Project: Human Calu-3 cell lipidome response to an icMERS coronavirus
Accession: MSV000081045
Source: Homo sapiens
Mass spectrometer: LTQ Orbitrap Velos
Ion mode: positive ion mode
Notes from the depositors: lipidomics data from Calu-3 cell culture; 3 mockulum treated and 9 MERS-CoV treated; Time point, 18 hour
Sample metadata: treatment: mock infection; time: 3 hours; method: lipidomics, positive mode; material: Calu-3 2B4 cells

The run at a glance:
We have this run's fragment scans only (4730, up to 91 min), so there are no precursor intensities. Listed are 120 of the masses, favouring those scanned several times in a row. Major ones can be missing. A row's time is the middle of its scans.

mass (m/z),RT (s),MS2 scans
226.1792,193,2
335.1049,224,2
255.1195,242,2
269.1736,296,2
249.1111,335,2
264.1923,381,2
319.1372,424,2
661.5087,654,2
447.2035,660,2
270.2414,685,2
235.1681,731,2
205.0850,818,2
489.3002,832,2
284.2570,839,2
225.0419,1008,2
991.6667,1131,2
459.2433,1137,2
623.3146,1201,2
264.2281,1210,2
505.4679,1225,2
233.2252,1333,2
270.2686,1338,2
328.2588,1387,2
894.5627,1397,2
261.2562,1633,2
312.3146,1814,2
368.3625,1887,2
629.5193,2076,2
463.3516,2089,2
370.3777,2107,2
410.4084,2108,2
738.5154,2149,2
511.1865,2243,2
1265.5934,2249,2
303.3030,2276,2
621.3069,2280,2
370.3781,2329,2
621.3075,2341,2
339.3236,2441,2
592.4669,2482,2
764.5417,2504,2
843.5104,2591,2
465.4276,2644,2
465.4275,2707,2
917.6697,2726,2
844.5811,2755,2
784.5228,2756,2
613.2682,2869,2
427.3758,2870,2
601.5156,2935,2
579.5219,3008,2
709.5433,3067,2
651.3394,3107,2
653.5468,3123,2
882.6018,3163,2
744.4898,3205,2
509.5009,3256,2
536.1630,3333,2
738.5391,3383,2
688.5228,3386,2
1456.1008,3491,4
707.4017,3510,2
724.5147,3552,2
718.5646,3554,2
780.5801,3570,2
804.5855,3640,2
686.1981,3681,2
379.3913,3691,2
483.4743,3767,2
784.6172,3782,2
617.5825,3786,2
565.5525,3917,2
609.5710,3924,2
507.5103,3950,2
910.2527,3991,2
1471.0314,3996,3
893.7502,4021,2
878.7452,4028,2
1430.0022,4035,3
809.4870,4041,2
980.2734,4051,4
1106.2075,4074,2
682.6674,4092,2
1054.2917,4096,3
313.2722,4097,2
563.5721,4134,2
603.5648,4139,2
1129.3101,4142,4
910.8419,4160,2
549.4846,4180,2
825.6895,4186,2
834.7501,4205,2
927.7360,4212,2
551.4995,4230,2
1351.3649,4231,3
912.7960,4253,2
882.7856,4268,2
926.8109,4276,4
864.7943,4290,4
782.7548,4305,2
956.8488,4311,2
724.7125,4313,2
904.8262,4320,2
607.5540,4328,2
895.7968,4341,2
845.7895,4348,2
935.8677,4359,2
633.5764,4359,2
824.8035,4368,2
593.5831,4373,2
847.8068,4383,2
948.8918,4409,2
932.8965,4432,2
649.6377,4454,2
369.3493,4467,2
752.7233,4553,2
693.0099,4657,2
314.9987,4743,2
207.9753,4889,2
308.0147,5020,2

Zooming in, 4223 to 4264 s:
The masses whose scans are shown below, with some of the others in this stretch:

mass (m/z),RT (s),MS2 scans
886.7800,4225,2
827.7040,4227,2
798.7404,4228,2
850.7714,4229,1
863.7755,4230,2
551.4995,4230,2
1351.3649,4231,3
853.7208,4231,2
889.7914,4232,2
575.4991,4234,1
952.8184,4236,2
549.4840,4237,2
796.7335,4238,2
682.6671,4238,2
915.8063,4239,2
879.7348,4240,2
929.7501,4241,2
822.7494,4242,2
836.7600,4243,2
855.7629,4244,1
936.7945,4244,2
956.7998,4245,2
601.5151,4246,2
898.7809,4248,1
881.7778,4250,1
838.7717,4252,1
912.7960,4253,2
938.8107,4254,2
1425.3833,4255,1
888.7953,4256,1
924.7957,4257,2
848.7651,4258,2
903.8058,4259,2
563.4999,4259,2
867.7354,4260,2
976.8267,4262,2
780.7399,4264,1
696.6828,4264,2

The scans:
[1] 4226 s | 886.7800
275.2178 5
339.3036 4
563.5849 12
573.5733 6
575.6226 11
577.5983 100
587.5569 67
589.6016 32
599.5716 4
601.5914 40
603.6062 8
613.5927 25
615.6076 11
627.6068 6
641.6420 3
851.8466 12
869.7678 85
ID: Ion formula probably C56H104NO6+.

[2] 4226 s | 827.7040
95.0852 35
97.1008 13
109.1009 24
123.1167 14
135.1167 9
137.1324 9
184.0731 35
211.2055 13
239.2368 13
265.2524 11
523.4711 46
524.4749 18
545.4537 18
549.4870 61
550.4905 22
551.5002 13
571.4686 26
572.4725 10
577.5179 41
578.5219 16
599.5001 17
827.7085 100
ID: Fragments with one fitting formula: 137.1324 C10H17+, 135.1167 C10H15+, 123.1167 C9H15+, 109.1009 C8H13+, 97.1008 C7H13+, 95.0852 C7H11+.

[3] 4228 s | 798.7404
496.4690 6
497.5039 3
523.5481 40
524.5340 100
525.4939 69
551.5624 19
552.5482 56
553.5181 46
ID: Ion formula probably C49H98NO6+. What was isolated is the M+2 isotope of that ion.

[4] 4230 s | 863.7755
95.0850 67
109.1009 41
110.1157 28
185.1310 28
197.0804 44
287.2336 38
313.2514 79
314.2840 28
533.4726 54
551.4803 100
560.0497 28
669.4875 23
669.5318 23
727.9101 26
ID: Fragments with one fitting formula: 109.1009 C8H13+, 95.0850 C7H11+.

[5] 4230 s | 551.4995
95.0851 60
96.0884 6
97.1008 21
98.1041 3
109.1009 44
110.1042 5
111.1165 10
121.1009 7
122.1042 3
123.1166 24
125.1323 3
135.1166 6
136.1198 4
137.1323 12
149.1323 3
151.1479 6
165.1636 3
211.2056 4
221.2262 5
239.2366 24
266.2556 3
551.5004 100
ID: Ion formula probably C35H67O4+. A better scan would help confirm this.
Assigned peaks: 95.0851: C7H11+; 97.1008: C7H13+; 109.1009: C8H13+; 111.1165: C8H15+; 121.1009: C9H13+; 123.1166: C9H15+; 125.1323: C9H17+; 135.1166: C10H15+; 137.1323: C10H17+; 149.1323: C11H17+; 151.1479: C11H19+; 165.1636: C12H21+; 211.2056: C14H27O+; 221.2262: C16H29+; 239.2366: C16H31O+; 551.5004: C35H67O4+ (precursor)

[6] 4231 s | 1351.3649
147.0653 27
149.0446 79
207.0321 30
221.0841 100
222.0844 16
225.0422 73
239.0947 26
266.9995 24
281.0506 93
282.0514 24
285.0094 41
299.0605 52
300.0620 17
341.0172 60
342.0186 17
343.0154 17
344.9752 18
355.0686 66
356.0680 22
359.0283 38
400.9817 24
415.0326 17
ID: No annotation.

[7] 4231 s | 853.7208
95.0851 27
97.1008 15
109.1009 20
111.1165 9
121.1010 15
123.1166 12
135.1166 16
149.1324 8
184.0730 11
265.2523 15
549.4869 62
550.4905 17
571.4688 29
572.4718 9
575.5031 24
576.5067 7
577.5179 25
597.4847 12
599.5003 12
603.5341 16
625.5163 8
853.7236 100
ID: Ion formula probably C53H98NaO6+. This ion alone may not settle the call.
Assigned peaks: 95.0851: C7H11+; 97.1008: C7H13+; 109.1009: C8H13+; 111.1165: C8H15+; 121.1010: C9H13+; 123.1166: C9H15+; 135.1166: C10H15+; 149.1324: C11H17+; 265.2523: C18H33O+; 575.5031: C37H67O4+; 597.4847: C37H66NaO4+; 625.5163: C39H70NaO4+; 853.7236: C53H98NaO6+ (precursor)

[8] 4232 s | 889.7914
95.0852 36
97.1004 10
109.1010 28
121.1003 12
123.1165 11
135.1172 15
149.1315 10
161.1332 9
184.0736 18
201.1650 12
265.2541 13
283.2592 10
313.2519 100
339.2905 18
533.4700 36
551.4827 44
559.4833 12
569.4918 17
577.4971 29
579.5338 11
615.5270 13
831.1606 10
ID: Fragments with one fitting formula: 135.1172 C10H15+, 123.1165 C9H15+, 121.1003 C9H13+, 109.1010 C8H13+, 97.1004 C7H13+, 95.0852 C7H11+.

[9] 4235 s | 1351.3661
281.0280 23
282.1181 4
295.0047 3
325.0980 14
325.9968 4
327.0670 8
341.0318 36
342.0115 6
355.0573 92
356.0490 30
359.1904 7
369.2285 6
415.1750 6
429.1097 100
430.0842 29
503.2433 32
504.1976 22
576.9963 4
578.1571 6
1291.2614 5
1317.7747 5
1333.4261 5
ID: Reads as siloxane background ion. A better scan would help confirm this.

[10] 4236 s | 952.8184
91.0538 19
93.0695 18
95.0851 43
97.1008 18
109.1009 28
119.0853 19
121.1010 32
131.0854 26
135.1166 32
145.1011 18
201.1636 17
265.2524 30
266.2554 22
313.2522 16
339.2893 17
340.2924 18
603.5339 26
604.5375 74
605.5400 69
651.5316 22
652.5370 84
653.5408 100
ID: Ion formula C61H108NO6+; adduct and structure open. What was isolated is the M+2 isotope of that ion.

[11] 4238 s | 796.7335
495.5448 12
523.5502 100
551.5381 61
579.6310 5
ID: Ion formula probably C49H98NO6+. A better scan would help confirm this.

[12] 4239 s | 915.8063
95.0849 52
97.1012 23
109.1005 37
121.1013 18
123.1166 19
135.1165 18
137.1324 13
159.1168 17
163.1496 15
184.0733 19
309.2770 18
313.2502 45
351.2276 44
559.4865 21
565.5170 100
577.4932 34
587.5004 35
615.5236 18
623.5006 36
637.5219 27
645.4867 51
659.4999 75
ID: Ion formula probably C57H107N2O6+. This ion alone may not settle the call.
Assigned peaks: 95.0849: C7H11+; 97.1012: C7H13+; 109.1005: C8H13+; 121.1013: C9H13+; 123.1166: C9H15+; 135.1165: C10H15+; 137.1324: C10H17+; 159.1168: C12H15+; 309.2770: C20H37O2+; 351.2276: C19H31N2O4+; 565.5170: C36H69O4+; 577.4932: C35H65N2O4+; 615.5236: C39H69NO4+•; 623.5006: C36H67N2O6+

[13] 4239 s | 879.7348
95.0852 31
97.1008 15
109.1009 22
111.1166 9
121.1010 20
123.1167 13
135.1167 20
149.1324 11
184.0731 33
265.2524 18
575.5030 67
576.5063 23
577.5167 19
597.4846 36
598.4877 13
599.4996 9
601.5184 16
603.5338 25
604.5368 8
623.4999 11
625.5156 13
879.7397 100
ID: Fragments with one fitting formula: 149.1324 C11H17+, 135.1167 C10H15+, 123.1167 C9H15+, 121.1010 C9H13+, 111.1166 C8H15+, 109.1009 C8H13+, 97.1008 C7H13+, 95.0852 C7H11+. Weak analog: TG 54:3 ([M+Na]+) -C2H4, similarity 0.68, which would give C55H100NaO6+.

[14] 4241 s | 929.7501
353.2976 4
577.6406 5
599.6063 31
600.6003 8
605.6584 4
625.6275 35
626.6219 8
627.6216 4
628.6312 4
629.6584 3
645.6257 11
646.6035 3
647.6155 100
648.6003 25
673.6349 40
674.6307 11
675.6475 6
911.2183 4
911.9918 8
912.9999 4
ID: Ion formula C59H102NaO6+; adduct and structure open. A better scan would help confirm this.

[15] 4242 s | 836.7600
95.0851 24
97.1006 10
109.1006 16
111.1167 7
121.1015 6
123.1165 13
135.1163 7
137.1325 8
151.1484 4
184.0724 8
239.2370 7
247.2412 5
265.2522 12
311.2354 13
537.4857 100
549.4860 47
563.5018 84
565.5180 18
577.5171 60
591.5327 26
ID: Fragments with one fitting formula: 137.1325 C10H17+, 135.1163 C10H15+, 123.1165 C9H15+, 121.1015 C9H13+, 111.1167 C8H15+, 109.1006 C8H13+, 97.1006 C7H13+, 95.0851 C7H11+.

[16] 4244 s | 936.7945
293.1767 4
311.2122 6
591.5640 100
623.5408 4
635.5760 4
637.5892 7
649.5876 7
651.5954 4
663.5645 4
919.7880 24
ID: Ion formula C60H106NO6+; adduct and structure open. A better scan would help confirm this.

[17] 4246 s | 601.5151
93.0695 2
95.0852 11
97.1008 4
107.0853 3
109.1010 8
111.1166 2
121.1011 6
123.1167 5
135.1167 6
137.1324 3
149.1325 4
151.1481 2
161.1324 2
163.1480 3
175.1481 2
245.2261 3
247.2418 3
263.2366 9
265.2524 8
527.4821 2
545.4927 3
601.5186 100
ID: C39H69O4+; most likely C39H70O5 as [M+H-H2O]+. No structure assigned.
Assigned peaks: 93.0695: C7H9+; 95.0852: C7H11+; 97.1008: C7H13+; 107.0853: C8H11+; 109.1010: C8H13+; 111.1166: C8H15+; 121.1011: C9H13+; 123.1167: C9H15+; 135.1167: C10H15+; 137.1324: C10H17+; 149.1325: C11H17+; 151.1481: C11H19+; 161.1324: C12H17+; 163.1480: C12H19+; 175.1481: C13H19+; 245.2261: C18H29+; 247.2418: C18H31+; 263.2366: C18H31O+; 265.2524: C18H33O+; 527.4821: C36H63O2+ (loss of C3H6O2); 545.4927: C36H65O3+ (loss of C3H4O); 601.5186: C39H69O4+ (precursor)

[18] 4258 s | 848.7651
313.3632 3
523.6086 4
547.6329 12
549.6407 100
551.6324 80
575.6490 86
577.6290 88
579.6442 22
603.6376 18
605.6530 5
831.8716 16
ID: Ion formula probably C53H102NO6+. A better scan would help confirm this.

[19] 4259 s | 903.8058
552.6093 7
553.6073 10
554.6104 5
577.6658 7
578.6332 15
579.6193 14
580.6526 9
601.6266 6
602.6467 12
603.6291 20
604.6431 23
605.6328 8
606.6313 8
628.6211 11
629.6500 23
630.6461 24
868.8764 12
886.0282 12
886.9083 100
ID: Ion formula probably C56H107N2O6+. This ion alone may not settle the call.

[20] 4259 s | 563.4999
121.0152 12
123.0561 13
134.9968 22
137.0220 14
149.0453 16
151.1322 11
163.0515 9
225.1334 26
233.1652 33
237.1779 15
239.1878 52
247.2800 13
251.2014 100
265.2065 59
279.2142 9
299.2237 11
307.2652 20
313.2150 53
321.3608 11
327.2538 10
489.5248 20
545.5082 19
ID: Ion formula probably C36H67O4+.

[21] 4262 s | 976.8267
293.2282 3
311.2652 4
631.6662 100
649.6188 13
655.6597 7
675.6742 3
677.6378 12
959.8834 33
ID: Ion formula C63H110NO6+; adduct and structure open. A better scan would help confirm this.

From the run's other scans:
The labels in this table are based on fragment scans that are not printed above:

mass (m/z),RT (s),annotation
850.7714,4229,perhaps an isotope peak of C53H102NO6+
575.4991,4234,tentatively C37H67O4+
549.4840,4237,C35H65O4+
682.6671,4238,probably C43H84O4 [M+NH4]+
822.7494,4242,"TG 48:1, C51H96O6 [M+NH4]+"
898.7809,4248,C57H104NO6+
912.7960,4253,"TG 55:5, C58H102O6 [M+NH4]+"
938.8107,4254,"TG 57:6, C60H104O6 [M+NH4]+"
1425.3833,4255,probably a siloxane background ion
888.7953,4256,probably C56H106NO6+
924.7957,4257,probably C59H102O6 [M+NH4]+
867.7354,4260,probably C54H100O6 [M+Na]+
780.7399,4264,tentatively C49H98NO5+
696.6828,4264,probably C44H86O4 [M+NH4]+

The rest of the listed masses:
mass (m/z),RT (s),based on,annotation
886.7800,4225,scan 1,tentatively C56H104NO6+
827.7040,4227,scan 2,unknown
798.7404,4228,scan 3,perhaps an isotope peak of C49H98NO6+
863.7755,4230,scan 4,unknown
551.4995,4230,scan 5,tentatively C35H67O4+
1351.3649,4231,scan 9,probably a siloxane background ion
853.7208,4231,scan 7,tentatively C53H98NaO6+
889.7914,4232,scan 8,unknown
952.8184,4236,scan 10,perhaps an isotope peak of C61H108NO6+
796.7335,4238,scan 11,tentatively C49H98NO6+
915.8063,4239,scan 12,tentatively C57H107N2O6+
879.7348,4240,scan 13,unknown
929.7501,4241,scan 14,probably C59H102NaO6+
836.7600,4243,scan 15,unknown
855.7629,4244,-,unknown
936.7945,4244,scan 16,probably C60H106NO6+
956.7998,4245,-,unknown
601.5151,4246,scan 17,probably C39H70O5 [M+H-H2O]+
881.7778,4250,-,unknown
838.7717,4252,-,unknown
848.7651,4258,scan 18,tentatively C53H102NO6+
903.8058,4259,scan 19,tentatively C56H107N2O6+
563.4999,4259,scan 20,tentatively C36H67O4+
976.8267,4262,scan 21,probably C63H110NO6+